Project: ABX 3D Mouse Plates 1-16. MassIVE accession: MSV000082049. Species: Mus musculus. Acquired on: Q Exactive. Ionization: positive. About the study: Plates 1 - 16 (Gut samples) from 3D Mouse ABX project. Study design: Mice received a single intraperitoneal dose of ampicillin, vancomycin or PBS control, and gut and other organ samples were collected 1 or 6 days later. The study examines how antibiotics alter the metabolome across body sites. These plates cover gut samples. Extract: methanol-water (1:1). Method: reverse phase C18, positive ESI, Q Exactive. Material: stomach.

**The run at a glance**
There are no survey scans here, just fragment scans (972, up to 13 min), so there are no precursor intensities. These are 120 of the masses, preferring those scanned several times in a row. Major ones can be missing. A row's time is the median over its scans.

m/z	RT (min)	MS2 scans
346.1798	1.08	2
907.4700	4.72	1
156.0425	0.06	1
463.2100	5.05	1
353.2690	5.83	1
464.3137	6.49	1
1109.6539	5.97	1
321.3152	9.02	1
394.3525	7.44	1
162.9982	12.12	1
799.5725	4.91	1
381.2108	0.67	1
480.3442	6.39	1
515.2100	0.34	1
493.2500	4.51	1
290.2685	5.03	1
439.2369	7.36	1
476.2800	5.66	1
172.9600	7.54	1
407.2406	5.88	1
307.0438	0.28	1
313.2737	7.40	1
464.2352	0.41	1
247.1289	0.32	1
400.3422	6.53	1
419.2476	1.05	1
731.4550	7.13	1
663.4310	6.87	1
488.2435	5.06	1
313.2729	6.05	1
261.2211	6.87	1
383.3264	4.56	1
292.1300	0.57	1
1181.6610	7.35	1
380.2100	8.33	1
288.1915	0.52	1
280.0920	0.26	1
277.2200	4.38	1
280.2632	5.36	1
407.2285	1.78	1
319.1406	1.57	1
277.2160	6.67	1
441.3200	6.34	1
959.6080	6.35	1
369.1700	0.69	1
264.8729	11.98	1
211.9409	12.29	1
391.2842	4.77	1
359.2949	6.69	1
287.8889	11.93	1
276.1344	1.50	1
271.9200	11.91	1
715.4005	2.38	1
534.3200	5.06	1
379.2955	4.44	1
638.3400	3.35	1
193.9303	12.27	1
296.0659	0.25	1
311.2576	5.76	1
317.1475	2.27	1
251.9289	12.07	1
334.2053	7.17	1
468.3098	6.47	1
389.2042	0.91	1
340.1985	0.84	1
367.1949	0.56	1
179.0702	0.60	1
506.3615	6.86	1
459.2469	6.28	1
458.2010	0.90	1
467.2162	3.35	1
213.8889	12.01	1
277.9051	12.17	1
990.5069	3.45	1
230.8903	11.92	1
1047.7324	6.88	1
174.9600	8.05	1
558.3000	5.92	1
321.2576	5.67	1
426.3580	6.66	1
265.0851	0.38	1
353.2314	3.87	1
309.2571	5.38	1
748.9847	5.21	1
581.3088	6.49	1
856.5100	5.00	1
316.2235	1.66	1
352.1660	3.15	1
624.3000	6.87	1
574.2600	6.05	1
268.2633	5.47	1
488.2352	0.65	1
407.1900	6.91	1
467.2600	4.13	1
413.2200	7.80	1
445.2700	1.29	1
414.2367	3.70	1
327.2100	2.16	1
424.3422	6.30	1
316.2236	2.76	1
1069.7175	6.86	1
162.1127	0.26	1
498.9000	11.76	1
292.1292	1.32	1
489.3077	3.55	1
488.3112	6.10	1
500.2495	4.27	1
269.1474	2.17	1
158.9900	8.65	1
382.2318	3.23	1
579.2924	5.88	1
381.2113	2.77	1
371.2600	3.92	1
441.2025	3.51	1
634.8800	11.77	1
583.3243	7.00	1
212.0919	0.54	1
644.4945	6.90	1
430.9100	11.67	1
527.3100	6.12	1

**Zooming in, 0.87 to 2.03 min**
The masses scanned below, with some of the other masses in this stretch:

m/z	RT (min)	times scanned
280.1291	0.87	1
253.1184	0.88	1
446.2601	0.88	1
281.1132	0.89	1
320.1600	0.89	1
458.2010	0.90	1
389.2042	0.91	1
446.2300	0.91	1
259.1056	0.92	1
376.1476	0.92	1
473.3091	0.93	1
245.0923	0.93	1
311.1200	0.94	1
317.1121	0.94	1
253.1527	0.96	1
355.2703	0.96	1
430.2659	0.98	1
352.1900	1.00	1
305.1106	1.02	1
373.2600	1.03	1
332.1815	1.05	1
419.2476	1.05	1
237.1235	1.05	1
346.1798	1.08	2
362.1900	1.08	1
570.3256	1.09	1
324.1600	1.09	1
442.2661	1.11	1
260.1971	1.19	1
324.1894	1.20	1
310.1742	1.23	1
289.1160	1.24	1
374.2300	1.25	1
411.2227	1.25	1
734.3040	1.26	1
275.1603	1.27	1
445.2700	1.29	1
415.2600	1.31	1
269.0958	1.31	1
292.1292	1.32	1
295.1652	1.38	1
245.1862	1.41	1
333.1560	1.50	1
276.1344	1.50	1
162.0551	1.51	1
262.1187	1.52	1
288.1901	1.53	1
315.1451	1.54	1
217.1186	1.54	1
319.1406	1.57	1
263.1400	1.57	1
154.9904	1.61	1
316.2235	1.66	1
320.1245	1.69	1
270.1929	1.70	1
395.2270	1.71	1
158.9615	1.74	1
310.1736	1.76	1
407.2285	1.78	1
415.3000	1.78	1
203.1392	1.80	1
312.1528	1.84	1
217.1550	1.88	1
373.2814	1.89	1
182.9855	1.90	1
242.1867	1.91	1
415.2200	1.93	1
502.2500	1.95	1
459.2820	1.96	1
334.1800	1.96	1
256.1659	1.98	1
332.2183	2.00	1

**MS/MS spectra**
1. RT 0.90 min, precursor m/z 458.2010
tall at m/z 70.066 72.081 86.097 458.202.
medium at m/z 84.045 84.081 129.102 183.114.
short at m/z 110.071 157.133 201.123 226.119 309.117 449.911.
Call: Likely formula C20H29N5O6 ([M+Na]+, ion C20H29N5NaO6+). Confidence 0.91. Likely class: Polypeptides. This ion alone may not settle the call.
Peaks:
  70.066 C4H8N+
  72.081 C4H10N+
  84.045 C4H6NO+
  84.081 C5H10N+
  86.097 C5H12N+
  110.071 C5H8N3+
  129.102 C6H13N2O+
  157.133 C8H17N2O+
  183.114 C9H15N2O2+
  201.123 C9H17N2O3+
  226.119 C10H16N3O3+
  309.117 C11H18N4NaO5+ (loss of C9H11NO)
  458.202 precursor

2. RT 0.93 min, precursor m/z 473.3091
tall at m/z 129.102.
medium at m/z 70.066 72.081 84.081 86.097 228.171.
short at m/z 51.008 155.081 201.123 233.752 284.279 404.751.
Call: Likely formula C21H40N6O6 ([M+H]+, ion C21H41N6O6+). Confidence 0.90.
Candidates for C21H40N6O6 [M+H]+, with the chance of each:
  CC(C)CC(N)C(=O)NC(CC(N)=O)C(=O)NC(CCCCN)C(=O)NC(C(=O)O)C(C)C (in silico) 0.08
  CC(C)CC(NC(=O)C(CC(N)=O)NC(=O)C(N)CCCCN)C(=O)NC(C(=O)O)C(C)C (in silico) 0.03
  other 0.89
Peaks:
  70.066 C4H8N+
  72.081 C4H10N+
  84.081 C5H10N+
  86.097 C5H12N+
  129.102 C6H13N2O+
  155.081 C7H11N2O2+
  201.123 C9H17N2O3+
  228.171 C11H22N3O2+

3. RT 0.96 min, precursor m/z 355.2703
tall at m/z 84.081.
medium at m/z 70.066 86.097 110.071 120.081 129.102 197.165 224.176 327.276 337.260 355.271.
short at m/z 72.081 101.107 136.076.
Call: Likely formula C18H34N4O3 ([M+H]+, ion C18H35N4O3+). Confidence 0.72.
Peaks:
  70.066 C4H8N+
  72.081 C4H10N+
  84.081 C5H10N+
  86.097 C5H12N+
  101.107 C5H13N2+
  110.071 C5H8N3+
  120.081 C8H10N+
  129.102 C6H13N2O+
  136.076 C8H10NO+
  197.165 C11H21N2O+ (loss of C7H14N2O2)
  224.176 C12H22N3O+ (loss of C6H13NO2)
  327.276 C17H35N4O2+ (loss of CO)
  337.260 C18H33N4O2+ (loss of H2O)
  355.271 precursor

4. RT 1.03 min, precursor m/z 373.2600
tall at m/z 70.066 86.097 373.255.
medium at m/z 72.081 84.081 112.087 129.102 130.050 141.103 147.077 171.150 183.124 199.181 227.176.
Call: Ranked ion formulas (unconfirmed): C21H33N4O2+, score 0.76. If C21H33N4O2+: assigned ions: 227.176 C12H23N2O2+, 199.181 C11H23N2O+, 183.124 C8H15N4O+, 171.150 C9H19N2O+, 141.103 C7H13N2O+, 129.102 C6H13N2O+, 112.087 C5H10N3+, 86.097 C5H12N+, 84.081 C5H10N+, 72.081 C4H10N+, 70.066 C4H8N+.

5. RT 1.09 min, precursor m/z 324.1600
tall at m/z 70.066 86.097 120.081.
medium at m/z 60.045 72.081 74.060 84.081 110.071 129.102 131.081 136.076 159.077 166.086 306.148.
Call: Ranked ion formulas (unconfirmed): C12H26N3O5S+, score 0.22. Low-mass fragments fit 159.077 C6H11N2O3+, 136.076 C8H10NO+, 131.081 C5H11N2O2+, 129.102 C6H13N2O+, 120.081 C8H10N+, 110.071 C5H8N3+, 86.097 C5H12N+, 84.081 C5H10N+, 74.060 C3H8NO+, 72.081 C4H10N+, 70.066 C4H8N+, 60.045 C2H6NO+. Commonly read as 136.076 (tyrosine immonium), 120.081 (phenylalanine immonium), 110.071 (histidine immonium), though other structures fit.

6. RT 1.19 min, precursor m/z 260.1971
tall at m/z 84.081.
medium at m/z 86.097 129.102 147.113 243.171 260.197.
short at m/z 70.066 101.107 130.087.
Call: C12H25N3O3, seen as [M+H]+. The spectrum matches H-Lys-Leu-OH, CC(C)CC(NC(=O)C(N)CCCCN)C(=O)O (MSI level 2). Regioisomers cannot be ruled out by MS2. Belongs to Carboxylic acids and derivatives.
Peaks:
  84.081 C5H10N+ (loss of C7H16N2O3)
  86.097 C5H12N+ (loss of C7H14N2O3)
  101.107 C5H13N2+ (loss of C7H13NO3)
  129.102 C6H13N2O+ (loss of C6H13NO2)
  130.087 C6H12NO2+ (loss of C6H14N2O)
  147.113 C6H15N2O2+ (loss of C6H11NO)
  243.171 C12H23N2O3+ (loss of NH3)
  260.197 precursor

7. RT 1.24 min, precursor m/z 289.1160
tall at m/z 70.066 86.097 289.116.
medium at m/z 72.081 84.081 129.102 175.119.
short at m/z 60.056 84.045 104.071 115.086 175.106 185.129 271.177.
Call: Likely formula C13H18N2O4 ([M+Na]+, ion C13H18N2NaO4+). Confidence 0.93. Likely class: Carboxylic acids and derivatives.
Candidates for C13H18N2O4 [M+Na]+, with the chance of each:
  COC(=O)C(Cc1ccccc1)NC(=O)C(N)CO (in silico) 0.14
  other 0.86
Peaks:
  70.066 C4H8N+
  72.081 C4H10N+
  84.045 C4H6NO+
  84.081 C5H10N+
  86.097 C5H12N+
  104.071 C4H10NO2+ (loss of C9H8NNaO2)
  115.086 C5H11N2O+ (loss of C8H7NaO3)
  129.102 C6H13N2O+ (loss of C7H5NaO3)
  185.129 C9H17N2O2+ (loss of C4HNaO2)
  289.116 precursor

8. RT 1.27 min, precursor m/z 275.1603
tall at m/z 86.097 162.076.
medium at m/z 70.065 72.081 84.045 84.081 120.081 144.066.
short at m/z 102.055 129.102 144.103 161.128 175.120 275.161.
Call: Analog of Leu-Glu (CC(C)CC(N)C(=O)NC(CCC(=O)O)C(=O)O); mass difference +14.0157, +CH2. That gives C12H22N2O5 ([M+H]+). Probably one more CH2 (methylated form or homolog); the site is not known. The formula is firmer than the structure.
Peaks:
  70.065 C4H8N+
  72.081 C4H10N+
  84.045 C4H6NO+ (loss of C8H17NO4)
  84.081 C5H10N+ (loss of C7H13NO5)
  86.097 C5H12N+ (loss of C7H11NO5)
  102.055 C4H8NO2+ (loss of C8H15NO3)
  129.102 C6H13N2O+ (loss of C6H10O4)
  144.066 C6H10NO3+ (loss of C6H13NO2)
  144.103 C7H14NO2+ (loss of C5H9NO3)
  161.128 C7H17N2O2+ (loss of C5H6O3)
  162.076 C6H12NO4+ (loss of C6H11NO)
  275.161 precursor

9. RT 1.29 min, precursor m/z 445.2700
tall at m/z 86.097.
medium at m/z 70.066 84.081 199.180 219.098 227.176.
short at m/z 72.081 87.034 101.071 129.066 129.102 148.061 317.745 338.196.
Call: Ranked ion formulas (unconfirmed): C25H37N2O5+, score 0.80. If C25H37N2O5+: fragments: 227.176 C12H23N2O2+, 219.098 C8H15N2O5+, 199.180 C11H23N2O+, 148.061 C5H10NO4+, 129.102 C6H13N2O+, 129.066 C5H9N2O2+, 86.097 C5H12N+, 84.081 C5H10N+, 72.081 C4H10N+, 70.066 C4H8N+.

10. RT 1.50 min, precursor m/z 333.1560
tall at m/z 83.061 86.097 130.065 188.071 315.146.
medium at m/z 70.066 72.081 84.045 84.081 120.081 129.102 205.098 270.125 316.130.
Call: [M+H]+ of C16H20N4O4; a weak lead is Glutaminyl-tryptophan, NC(=O)CCC(N)C(=O)NC(Cc1c[nH]c2ccccc12)C(=O)O or something close to it. Confidence 0.63.
Peaks:
  70.066 C4H8N+
  72.081 C4H10N+
  83.061 C4H7N2+
  84.045 C4H6NO+
  84.081 C5H10N+
  86.097 C5H12N+
  120.081 C8H10N+
  129.102 C6H13N2O+
  130.065 C9H8N+
  188.071 C11H10NO2+ (loss of C5H11N3O2)
  205.098 C11H13N2O2+ (loss of C5H8N2O2)
  270.125 C15H16N3O2+ (loss of CH5NO2)
  315.146 C16H19N4O3+ (loss of H2O)
  316.130 C16H18N3O4+ (loss of NH3)

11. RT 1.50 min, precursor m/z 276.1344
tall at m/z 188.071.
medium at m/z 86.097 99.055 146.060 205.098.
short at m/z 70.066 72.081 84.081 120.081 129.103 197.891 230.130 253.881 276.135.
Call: Likely Alanyl-tryptophan, CC(N)C(=O)NC(Cc1c[nH]c2ccccc12)C(=O)O or a close isomer (C14H17N3O3, [M+H]+). Confidence 0.72. Likely class: Carboxylic acids and derivatives.
Peaks:
  70.066 C4H8N+
  84.081 C5H10N+ (loss of C9H8N2O3)
  86.097 C5H12N+ (loss of C9H6N2O3)
  99.055 C4H7N2O+ (loss of C10H11NO2)
  120.081 C8H10N+ (loss of C6H8N2O3)
  146.060 C9H8NO+ (loss of C5H10N2O2)
  188.071 C11H10NO2+ (loss of C3H8N2O)
  205.098 C11H13N2O2+ (loss of C3H5NO)
  276.135 precursor

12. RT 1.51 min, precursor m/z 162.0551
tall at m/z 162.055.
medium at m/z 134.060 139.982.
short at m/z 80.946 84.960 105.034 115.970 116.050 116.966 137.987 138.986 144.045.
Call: Ion formula C9H8NO2+; adduct and structure open. May be an in-source fragment.

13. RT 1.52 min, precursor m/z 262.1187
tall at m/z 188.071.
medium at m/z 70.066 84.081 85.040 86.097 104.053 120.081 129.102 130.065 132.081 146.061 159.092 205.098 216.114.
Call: Likely Glycyl-tryptophan, NCC(=O)NC(Cc1c[nH]c2ccccc12)C(=O)O or a close isomer (C13H15N3O3, [M+H]+). Confidence 0.73. Likely class: Carboxylic acids and derivatives.
Peaks:
  70.066 C4H8N+ (loss of C9H8N2O3)
  84.081 C5H10N+ (loss of C8H6N2O3)
  85.040 C3H5N2O+ (loss of C10H11NO2)
  86.097 C5H12N+ (loss of C8H4N2O3)
  120.081 C8H10N+ (loss of C5H6N2O3)
  130.065 C9H8N+ (loss of C4H8N2O3)
  132.081 C9H10N+ (loss of C4H6N2O3)
  146.061 C9H8NO+ (loss of C4H8N2O2)
  159.092 C10H11N2+ (loss of C3H5NO3)
  188.071 C11H10NO2+ (loss of C2H6N2O)
  205.098 C11H13N2O2+ (loss of C2H3NO)
  216.114 C12H14N3O+ (loss of CH2O2)

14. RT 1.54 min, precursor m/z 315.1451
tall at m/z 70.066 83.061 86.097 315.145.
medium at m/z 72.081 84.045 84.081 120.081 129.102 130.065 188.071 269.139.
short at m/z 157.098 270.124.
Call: Elutes with scan 10, and the two masses fit one molecule, C16H20N4O4, as [M+H]+ there and [M+H-H2O]+ here. The ion is then C16H19N4O3+.
Candidates, with the chance of each:
  Glutaminyl-tryptophan, NC(=O)CCC(N)C(=O)NC(Cc1c[nH]c2ccccc12)C(=O)O as [M+H-H2O]+ 0.15
  NC1=NC(C(=O)NC(Cc2c[nH]c3ccccc23)C(=O)O)CC1 as [M+H]+ (in silico) 0.11
  other 0.74
Peaks:
  70.066 C4H8N+
  72.081 C4H10N+
  83.061 C4H7N2+
  84.045 C4H6NO+
  84.081 C5H10N+
  86.097 C5H12N+
  120.081 C8H10N+ (loss of C8H9N3O3)
  129.102 C6H13N2O+ (loss of C10H6N2O2)
  130.065 C9H8N+ (loss of C7H11N3O3)
  157.098 C7H13N2O2+ (loss of C9H6N2O)
  188.071 C11H10NO2+ (loss of C5H9N3O)
  269.139 C15H17N4O+ (loss of CH2O2)
  270.124 C15H16N3O2+ (loss of CH3NO)
  315.145 precursor

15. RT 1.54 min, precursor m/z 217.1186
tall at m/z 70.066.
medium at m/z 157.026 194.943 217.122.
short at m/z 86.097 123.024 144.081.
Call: Likely formula C9H16N2O4 ([M+H]+, ion C9H17N2O4+). Confidence 0.89. Likely class: Carboxylic acids and derivatives.
Candidates for C9H16N2O4 [M+H]+, with the chance of each:
  prolylthreonine, CC(O)C(NC(=O)C1CCCN1)C(=O)O 0.08
  2-amino-4-[(2S)-pyrrolidine-2-carbonyl]oxybutanoic acid, NC(CCOC(=O)C1CCCN1)C(=O)O 0.03
  other 0.89
Peaks:
  70.066 C4H8N+ (loss of C5H9NO4)
  86.097 C5H12N+ (loss of C4H5NO4)

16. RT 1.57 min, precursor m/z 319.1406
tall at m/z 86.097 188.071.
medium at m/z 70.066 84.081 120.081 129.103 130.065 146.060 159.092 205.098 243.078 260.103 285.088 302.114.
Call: Likely Asn-Trp, NC(=O)CC(N)C(=O)NC(Cc1c[nH]c2ccccc12)C(=O)O or a close isomer (C15H18N4O4, [M+H]+). Confidence 0.74. Likely class: Carboxylic acids and derivatives.
Peaks:
  70.066 C4H8N+
  84.081 C5H10N+
  86.097 C5H12N+
  120.081 C8H10N+ (loss of C7H9N3O4)
  129.103 C6H13N2O+ (loss of C9H6N2O3)
  130.065 C9H8N+ (loss of C6H11N3O4)
  146.060 C9H8NO+ (loss of C6H11N3O3)
  159.092 C10H11N2+ (loss of C5H8N2O4)
  188.071 C11H10NO2+ (loss of C4H9N3O2)
  205.098 C11H13N2O2+ (loss of C4H6N2O2)
  260.103 C13H14N3O3+ (loss of C2H5NO)
  302.114 C15H16N3O4+ (loss of NH3)

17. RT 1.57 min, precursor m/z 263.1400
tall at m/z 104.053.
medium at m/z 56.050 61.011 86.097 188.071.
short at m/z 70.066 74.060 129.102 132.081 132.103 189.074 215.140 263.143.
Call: Ion formula C14H19N2O3+; adduct and structure open. A better scan would help confirm this. Some main peaks are unassigned, so the spectrum may be mixed.

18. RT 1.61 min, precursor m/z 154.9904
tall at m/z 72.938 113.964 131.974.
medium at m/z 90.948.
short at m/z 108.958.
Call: Likely inorganic or metal-containing ion. Confidence 0.80.

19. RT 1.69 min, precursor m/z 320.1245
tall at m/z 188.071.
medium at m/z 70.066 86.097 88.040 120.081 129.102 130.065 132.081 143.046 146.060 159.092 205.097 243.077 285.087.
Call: Likely aspartyltryptophan, NC(CC(=O)O)C(=O)NC(Cc1c[nH]c2ccccc12)C(=O)O or a close isomer (C15H17N3O5, [M+H]+). Confidence 0.72. Likely class: Carboxylic acids and derivatives.
Peaks:
  70.066 C4H8N+
  86.097 C5H12N+
  88.040 C3H6NO2+
  120.081 C8H10N+
  129.102 C6H13N2O+ (loss of C9H5NO4)
  130.065 C9H8N+ (loss of C6H10N2O5)
  132.081 C9H10N+ (loss of C6H8N2O5)
  143.046 C5H7N2O3+ (loss of C10H11NO2)
  146.060 C9H8NO+ (loss of C6H10N2O4)
  159.092 C10H11N2+ (loss of C5H7NO5)
  188.071 C11H10NO2+ (loss of C4H8N2O3)
  205.097 C11H13N2O2+ (loss of C4H5NO3)
  243.077 C13H11N2O3+ (loss of C2H7NO2)
  285.087 C15H13N2O4+ (loss of H2O + NH3)

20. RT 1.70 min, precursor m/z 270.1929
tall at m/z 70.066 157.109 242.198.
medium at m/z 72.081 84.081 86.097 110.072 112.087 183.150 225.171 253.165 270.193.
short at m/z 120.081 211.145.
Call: [M+H]+ of C12H23N5O2; a weak lead is cyclo(L-Leu-Arg), CC(C)CC1NC(=O)C(CCCNC(=N)N)NC1=O or something close to it. Confidence 0.53. Likely class: Carboxylic acids and derivatives.
Peaks:
  70.066 C4H8N+
  72.081 C4H10N+ (loss of C8H14N4O2)
  84.081 C5H10N+ (loss of C7H14N4O2)
  86.097 C5H12N+ (loss of C7H12N4O2)
  110.072 C5H8N3+ (loss of C7H16N2O2)
  112.087 C5H10N3+ (loss of C7H14N2O2)
  120.081 C8H10N+ (loss of C4H14N4O2)
  157.109 C6H13N4O+ (loss of C6H11NO)
  183.150 C10H19N2O+ (loss of C2H5N3O)
  211.145 C11H19N2O2+ (loss of CH5N3)
  225.171 C11H21N4O+ (loss of CH3NO)
  242.198 C11H24N5O+ (loss of CO)
  270.193 precursor

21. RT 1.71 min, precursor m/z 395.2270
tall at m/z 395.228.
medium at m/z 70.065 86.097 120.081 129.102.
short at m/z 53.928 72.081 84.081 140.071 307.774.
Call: Likely formula C17H32N4O5 ([M+Na]+, ion C17H32N4NaO5+). This ion alone may not settle the call. Confidence 0.82.
Peaks:
  70.065 C4H8N+
  72.081 C4H10N+
  84.081 C5H10N+
  86.097 C5H12N+
  120.081 C8H10N+
  129.102 C6H13N2O+
  140.071 C7H10NO2+
  395.228 precursor

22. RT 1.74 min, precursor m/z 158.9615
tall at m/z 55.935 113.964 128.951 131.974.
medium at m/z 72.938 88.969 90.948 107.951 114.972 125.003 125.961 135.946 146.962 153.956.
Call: Likely salt cluster ion. Confidence 0.80.

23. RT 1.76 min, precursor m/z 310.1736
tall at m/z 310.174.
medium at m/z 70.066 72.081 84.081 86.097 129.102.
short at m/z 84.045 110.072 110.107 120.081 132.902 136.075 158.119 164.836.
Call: Best ion formula, uncertain: C13H25N3NaO4+. Confidence 0.51.
Peaks:
  70.066 C4H8N+
  72.081 C4H10N+
  84.045 C4H6NO+
  84.081 C5H10N+
  86.097 C5H12N+
  110.072 C5H8N3+
  120.081 C8H10N+
  129.102 C6H13N2O+ (loss of C7H12NNaO3)
  158.119 C8H16NO2+ (loss of C5H9N2NaO2)
  310.174 precursor

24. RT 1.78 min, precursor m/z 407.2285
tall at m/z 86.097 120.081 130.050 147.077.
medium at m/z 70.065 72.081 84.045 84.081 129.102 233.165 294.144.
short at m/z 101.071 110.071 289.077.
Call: [M+H]+ of C20H30N4O5; a weak lead is Leu-Phe-Gln, CC(C)CC(N)C(=O)NC(Cc1ccccc1)C(=O)NC(CCC(N)=O)C(=O)O or something close to it. Confidence 0.53. Likely class: Polypeptides.
Candidates for C20H30N4O5 [M+H]+, with the chance of each:
  Leu-Phe-Gln, CC(C)CC(N)C(=O)NC(Cc1ccccc1)C(=O)NC(CCC(N)=O)C(=O)O 0.21
  Ile-Phe-Gln, CCC(C)C(N)C(=O)NC(Cc1ccccc1)C(=O)NC(CCC(N)=O)C(=O)O 0.18
  other 0.61
Peaks:
  70.065 C4H8N+
  72.081 C4H10N+
  84.045 C4H6NO+
  84.081 C5H10N+
  86.097 C5H12N+
  101.071 C4H9N2O+
  110.071 C5H8N3+
  120.081 C8H10N+
  129.102 C6H13N2O+
  130.050 C5H8NO3+
  147.077 C5H11N2O3+
  233.165 C14H21N2O+ (loss of C6H10N2O4)
  294.144 C14H20N3O4+ (loss of C6H11NO)

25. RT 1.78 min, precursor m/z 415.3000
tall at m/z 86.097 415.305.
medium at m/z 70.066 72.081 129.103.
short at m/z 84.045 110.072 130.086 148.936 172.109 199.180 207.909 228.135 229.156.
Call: Low-mass fragments fit 130.086 C6H12NO2+, 129.103 C6H13N2O+, 86.097 C5H12N+, 84.045 C4H6NO+, 72.081 C4H10N+, 70.066 C4H8N+. Commonly read as 86.097 (leucine or isoleucine immonium), 70.066 (proline immonium), though other structures fit.

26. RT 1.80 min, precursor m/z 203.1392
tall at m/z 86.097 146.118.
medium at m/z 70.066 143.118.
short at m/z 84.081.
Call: [M+H]+ of C9H18N2O3; a weak lead is methyl (2S)-2-[(2-aminoacetyl)amino]-4-methylpentanoate, COC(=O)C(CC(C)C)NC(=O)CN or something close to it. Confidence 0.66. Likely class: Carboxylic acids and derivatives.
Peaks:
  70.066 C4H8N+ (loss of C5H11NO3)
  84.081 C5H10N+ (loss of C4H9NO3)
  86.097 C5H12N+ (loss of C4H7NO3)
  143.118 C7H15N2O+ (loss of C2H4O2)
  146.118 C7H16NO2+ (loss of C2H3NO)

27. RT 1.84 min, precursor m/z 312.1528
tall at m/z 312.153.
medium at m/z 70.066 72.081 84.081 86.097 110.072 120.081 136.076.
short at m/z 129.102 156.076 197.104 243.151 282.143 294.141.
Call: Ion formula C18H22N3S+; adduct and structure open. A better scan would help confirm this. Confidence 0.96.
Peaks:
  70.066 C4H8N+
  72.081 C4H10N+
  84.081 C5H10N+
  86.097 C5H12N+
  110.072 C5H8N3+
  120.081 C8H10N+ (loss of C10H12N2S)
  312.153 precursor

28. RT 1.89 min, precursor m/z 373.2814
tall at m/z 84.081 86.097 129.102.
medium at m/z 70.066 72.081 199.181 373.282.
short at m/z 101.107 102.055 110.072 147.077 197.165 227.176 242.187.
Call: [M+H]+ of C18H36N4O4; a weak lead is Lys-Ile-Leu, CCC(C)C(NC(=O)C(N)CCCCN)C(=O)NC(CC(C)C)C(=O)O or something close to it. Confidence 0.52. Likely class: Polypeptides.
Peaks:
  70.066 C4H8N+
  72.081 C4H10N+
  84.081 C5H10N+
  86.097 C5H12N+
  101.107 C5H13N2+
  110.072 C5H8N3+
  129.102 C6H13N2O+
  147.077 C5H11N2O3+
  197.165 C11H21N2O+ (loss of C7H16N2O3)
  199.181 C11H23N2O+ (loss of C7H14N2O3)
  227.176 C12H23N2O2+ (loss of C6H14N2O2)
  242.187 C12H24N3O2+ (loss of C6H13NO2)
  373.282 precursor

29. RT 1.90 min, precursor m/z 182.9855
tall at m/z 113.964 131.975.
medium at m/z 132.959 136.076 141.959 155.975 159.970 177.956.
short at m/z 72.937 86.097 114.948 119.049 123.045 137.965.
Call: Likely inorganic or metal-containing ion. Confidence 0.80.

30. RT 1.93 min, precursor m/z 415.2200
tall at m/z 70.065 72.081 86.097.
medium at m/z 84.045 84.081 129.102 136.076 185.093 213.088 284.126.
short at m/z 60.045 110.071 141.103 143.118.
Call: Best ion formula, uncertain: C18H31N4O7+. Confidence 0.77.
Peaks:
  60.045 C2H6NO+
  70.065 C4H8N+
  72.081 C4H10N+
  84.045 C4H6NO+
  84.081 C5H10N+
  86.097 C5H12N+
  110.071 C5H8N3+
  129.102 C6H13N2O+
  136.076 C8H10NO+
  141.103 C7H13N2O+
  143.118 C7H15N2O+
  185.093 C8H13N2O3+
  213.088 C9H13N2O4+

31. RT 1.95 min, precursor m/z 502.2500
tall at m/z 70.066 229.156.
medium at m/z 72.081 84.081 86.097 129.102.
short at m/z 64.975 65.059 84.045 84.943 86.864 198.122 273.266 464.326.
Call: Likely formula C21H35N5O9 ([M+H]+, ion C21H36N5O9+). Confidence 0.93.
Peaks:
  70.066 C4H8N+
  72.081 C4H10N+
  84.045 C4H6NO+
  84.081 C5H10N+
  86.097 C5H12N+
  129.102 C6H13N2O+
  229.156 C11H21N2O3+

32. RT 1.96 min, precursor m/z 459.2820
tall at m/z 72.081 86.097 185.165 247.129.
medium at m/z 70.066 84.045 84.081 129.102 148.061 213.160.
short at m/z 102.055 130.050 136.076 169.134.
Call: Likely formula C21H38N4O7 ([M+H]+, ion C21H39N4O7+). Confidence 1.00. Likely class: Polypeptides.
Peaks:
  70.066 C4H8N+
  72.081 C4H10N+
  84.045 C4H6NO+
  84.081 C5H10N+
  86.097 C5H12N+
  102.055 C4H8NO2+
  129.102 C6H13N2O+
  130.050 C5H8NO3+
  136.076 C8H10NO+
  148.061 C5H10NO4+
  169.134 C9H17N2O+
  185.165 C10H21N2O+
  213.160 C11H21N2O2+
  247.129 C10H19N2O5+

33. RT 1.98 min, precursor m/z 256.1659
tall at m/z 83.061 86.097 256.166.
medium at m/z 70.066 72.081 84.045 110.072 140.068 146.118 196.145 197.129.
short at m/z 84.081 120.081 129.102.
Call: Best ion formula, uncertain: C12H22N3O3+. This ion alone may not settle the call. Confidence 0.90.
Peaks:
  70.066 C4H8N+ (loss of C8H14N2O3)
  72.081 C4H10N+ (loss of C8H12N2O3)
  83.061 C4H7N2+ (loss of C8H15NO3)
  84.045 C4H6NO+ (loss of C8H16N2O2)
  84.081 C5H10N+ (loss of C7H12N2O3)
  86.097 C5H12N+ (loss of C7H10N2O3)
  110.072 C5H8N3+ (loss of C7H14O3)
  120.081 C8H10N+ (loss of C4H12N2O3)
  146.118 C7H16NO2+ (loss of C5H6N2O)
  196.145 C10H18N3O+ (loss of C2H4O2)
  197.129 C10H17N2O2+ (loss of C2H5NO)
  256.166 precursor

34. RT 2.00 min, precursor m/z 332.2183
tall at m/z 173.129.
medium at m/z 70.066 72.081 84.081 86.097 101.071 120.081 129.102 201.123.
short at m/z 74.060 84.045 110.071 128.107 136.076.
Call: Likely formula C15H29N3O5 ([M+H]+, ion C15H30N3O5+). Confidence 0.95.
Candidates for C15H29N3O5 [M+H]+, with the chance of each:
  Thr-Val-Leu, CC(C)CC(NC(=O)C(NC(=O)C(N)C(C)O)C(C)C)C(=O)O 0.20
  Thr-Val-Ile, CCC(C)C(NC(=O)C(NC(=O)C(N)C(C)O)C(C)C)C(=O)O 0.14
  other 0.66
Peaks:
  70.066 C4H8N+
  72.081 C4H10N+
  74.060 C3H8NO+
  84.045 C4H6NO+
  84.081 C5H10N+
  86.097 C5H12N+
  101.071 C4H9N2O+
  110.071 C5H8N3+
  120.081 C8H10N+
  128.107 C7H14NO+
  129.102 C6H13N2O+
  136.076 C8H10NO+
  173.129 C8H17N2O2+ (loss of C7H13NO3)
  201.123 C9H17N2O3+ (loss of C6H13NO2)

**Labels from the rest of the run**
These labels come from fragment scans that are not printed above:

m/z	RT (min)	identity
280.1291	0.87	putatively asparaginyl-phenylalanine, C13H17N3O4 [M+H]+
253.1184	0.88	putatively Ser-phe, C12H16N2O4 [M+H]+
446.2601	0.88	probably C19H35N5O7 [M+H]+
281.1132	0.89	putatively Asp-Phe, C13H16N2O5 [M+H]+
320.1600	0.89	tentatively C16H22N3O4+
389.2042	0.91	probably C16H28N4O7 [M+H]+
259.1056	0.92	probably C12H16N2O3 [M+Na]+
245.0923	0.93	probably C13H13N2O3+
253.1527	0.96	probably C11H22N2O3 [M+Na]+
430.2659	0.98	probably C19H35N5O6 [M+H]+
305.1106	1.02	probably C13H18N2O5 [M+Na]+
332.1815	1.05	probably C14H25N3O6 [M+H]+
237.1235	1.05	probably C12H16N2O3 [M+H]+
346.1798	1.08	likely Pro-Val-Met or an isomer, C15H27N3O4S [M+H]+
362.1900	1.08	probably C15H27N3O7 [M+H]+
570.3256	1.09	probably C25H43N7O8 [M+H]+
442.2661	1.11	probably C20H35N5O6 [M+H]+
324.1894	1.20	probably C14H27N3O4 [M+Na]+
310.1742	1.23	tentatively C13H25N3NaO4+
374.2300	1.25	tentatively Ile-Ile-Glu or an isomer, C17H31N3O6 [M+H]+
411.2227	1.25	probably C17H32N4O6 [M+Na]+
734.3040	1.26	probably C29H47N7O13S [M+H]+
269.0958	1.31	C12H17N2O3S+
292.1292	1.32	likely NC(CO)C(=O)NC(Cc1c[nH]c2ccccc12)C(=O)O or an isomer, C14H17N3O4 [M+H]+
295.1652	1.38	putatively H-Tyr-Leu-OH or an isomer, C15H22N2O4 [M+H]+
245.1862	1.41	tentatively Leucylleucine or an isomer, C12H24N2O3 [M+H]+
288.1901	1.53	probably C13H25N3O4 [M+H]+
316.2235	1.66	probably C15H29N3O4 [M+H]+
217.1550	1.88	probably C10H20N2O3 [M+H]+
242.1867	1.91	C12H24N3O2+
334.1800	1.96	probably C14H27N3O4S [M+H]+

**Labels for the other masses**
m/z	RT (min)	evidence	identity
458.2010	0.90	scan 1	probably C20H29N5O6 [M+Na]+
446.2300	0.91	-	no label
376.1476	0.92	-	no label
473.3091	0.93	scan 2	probably C21H40N6O6 [M+H]+
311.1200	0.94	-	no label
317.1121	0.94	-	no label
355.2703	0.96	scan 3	probably C18H34N4O3 [M+H]+
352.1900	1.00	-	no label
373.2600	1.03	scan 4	no label
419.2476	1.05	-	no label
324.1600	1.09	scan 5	no label
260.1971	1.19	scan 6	putatively H-Lys-Leu-OH or an isomer, C12H25N3O3 [M+H]+
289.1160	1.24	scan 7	probably C13H18N2O4 [M+Na]+
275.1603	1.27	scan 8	probably C12H22N2O5 [M+H]+
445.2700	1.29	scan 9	no label
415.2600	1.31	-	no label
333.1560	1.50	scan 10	tentatively Glutaminyl-tryptophan or an isomer, C16H20N4O4 [M+H]+
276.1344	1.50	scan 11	likely Alanyl-tryptophan or an isomer, C14H17N3O3 [M+H]+
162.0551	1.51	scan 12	probably C9H8NO2+
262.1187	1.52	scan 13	likely Glycyl-tryptophan or an isomer, C13H15N3O3 [M+H]+
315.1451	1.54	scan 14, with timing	probably [M+H-H2O]+ of the molecule that gives 333.1560 (tentatively Glutaminyl-tryptophan or an isomer)
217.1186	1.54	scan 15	probably C9H16N2O4 [M+H]+
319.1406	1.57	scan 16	likely Asn-Trp or an isomer, C15H18N4O4 [M+H]+
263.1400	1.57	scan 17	probably C14H19N2O3+ (the spectrum may be mixed)
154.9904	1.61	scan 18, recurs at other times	probably an inorganic or metal-containing ion (perhaps background, or a peak's tail)
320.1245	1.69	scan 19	likely aspartyltryptophan or an isomer, C15H17N3O5 [M+H]+
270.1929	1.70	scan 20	tentatively cyclo(L-Leu-Arg) or an isomer, C12H23N5O2 [M+H]+
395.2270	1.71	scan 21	probably C17H32N4O5 [M+Na]+
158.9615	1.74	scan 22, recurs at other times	probably a salt cluster ion (perhaps background, or a peak's tail)
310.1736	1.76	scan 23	tentatively C13H25N3NaO4+
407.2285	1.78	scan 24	tentatively Leu-Phe-Gln or an isomer, C20H30N4O5 [M+H]+
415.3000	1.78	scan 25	no label
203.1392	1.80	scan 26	tentatively methyl (2S)-2-[(2-aminoacetyl)amino]-4-methylpentanoate or an isomer, C9H18N2O3 [M+H]+
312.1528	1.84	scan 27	probably C18H22N3S+
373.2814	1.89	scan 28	tentatively Lys-Ile-Leu or an isomer, C18H36N4O4 [M+H]+
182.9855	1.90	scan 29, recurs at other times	probably an inorganic or metal-containing ion (perhaps background, or a peak's tail)
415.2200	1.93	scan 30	tentatively C18H31N4O7+
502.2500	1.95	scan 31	probably C21H35N5O9 [M+H]+
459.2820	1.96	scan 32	probably C21H38N4O7 [M+H]+
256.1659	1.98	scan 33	tentatively C12H22N3O3+
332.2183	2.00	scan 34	probably C15H29N3O5 [M+H]+

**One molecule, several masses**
- At 1.50 min, 2 masses probably come from one molecule, tentatively Glutaminyl-tryptophan or an isomer (C16H20N4O4): 333.1560 [M+H]+ and 315.1451 [M+H-H2O]+.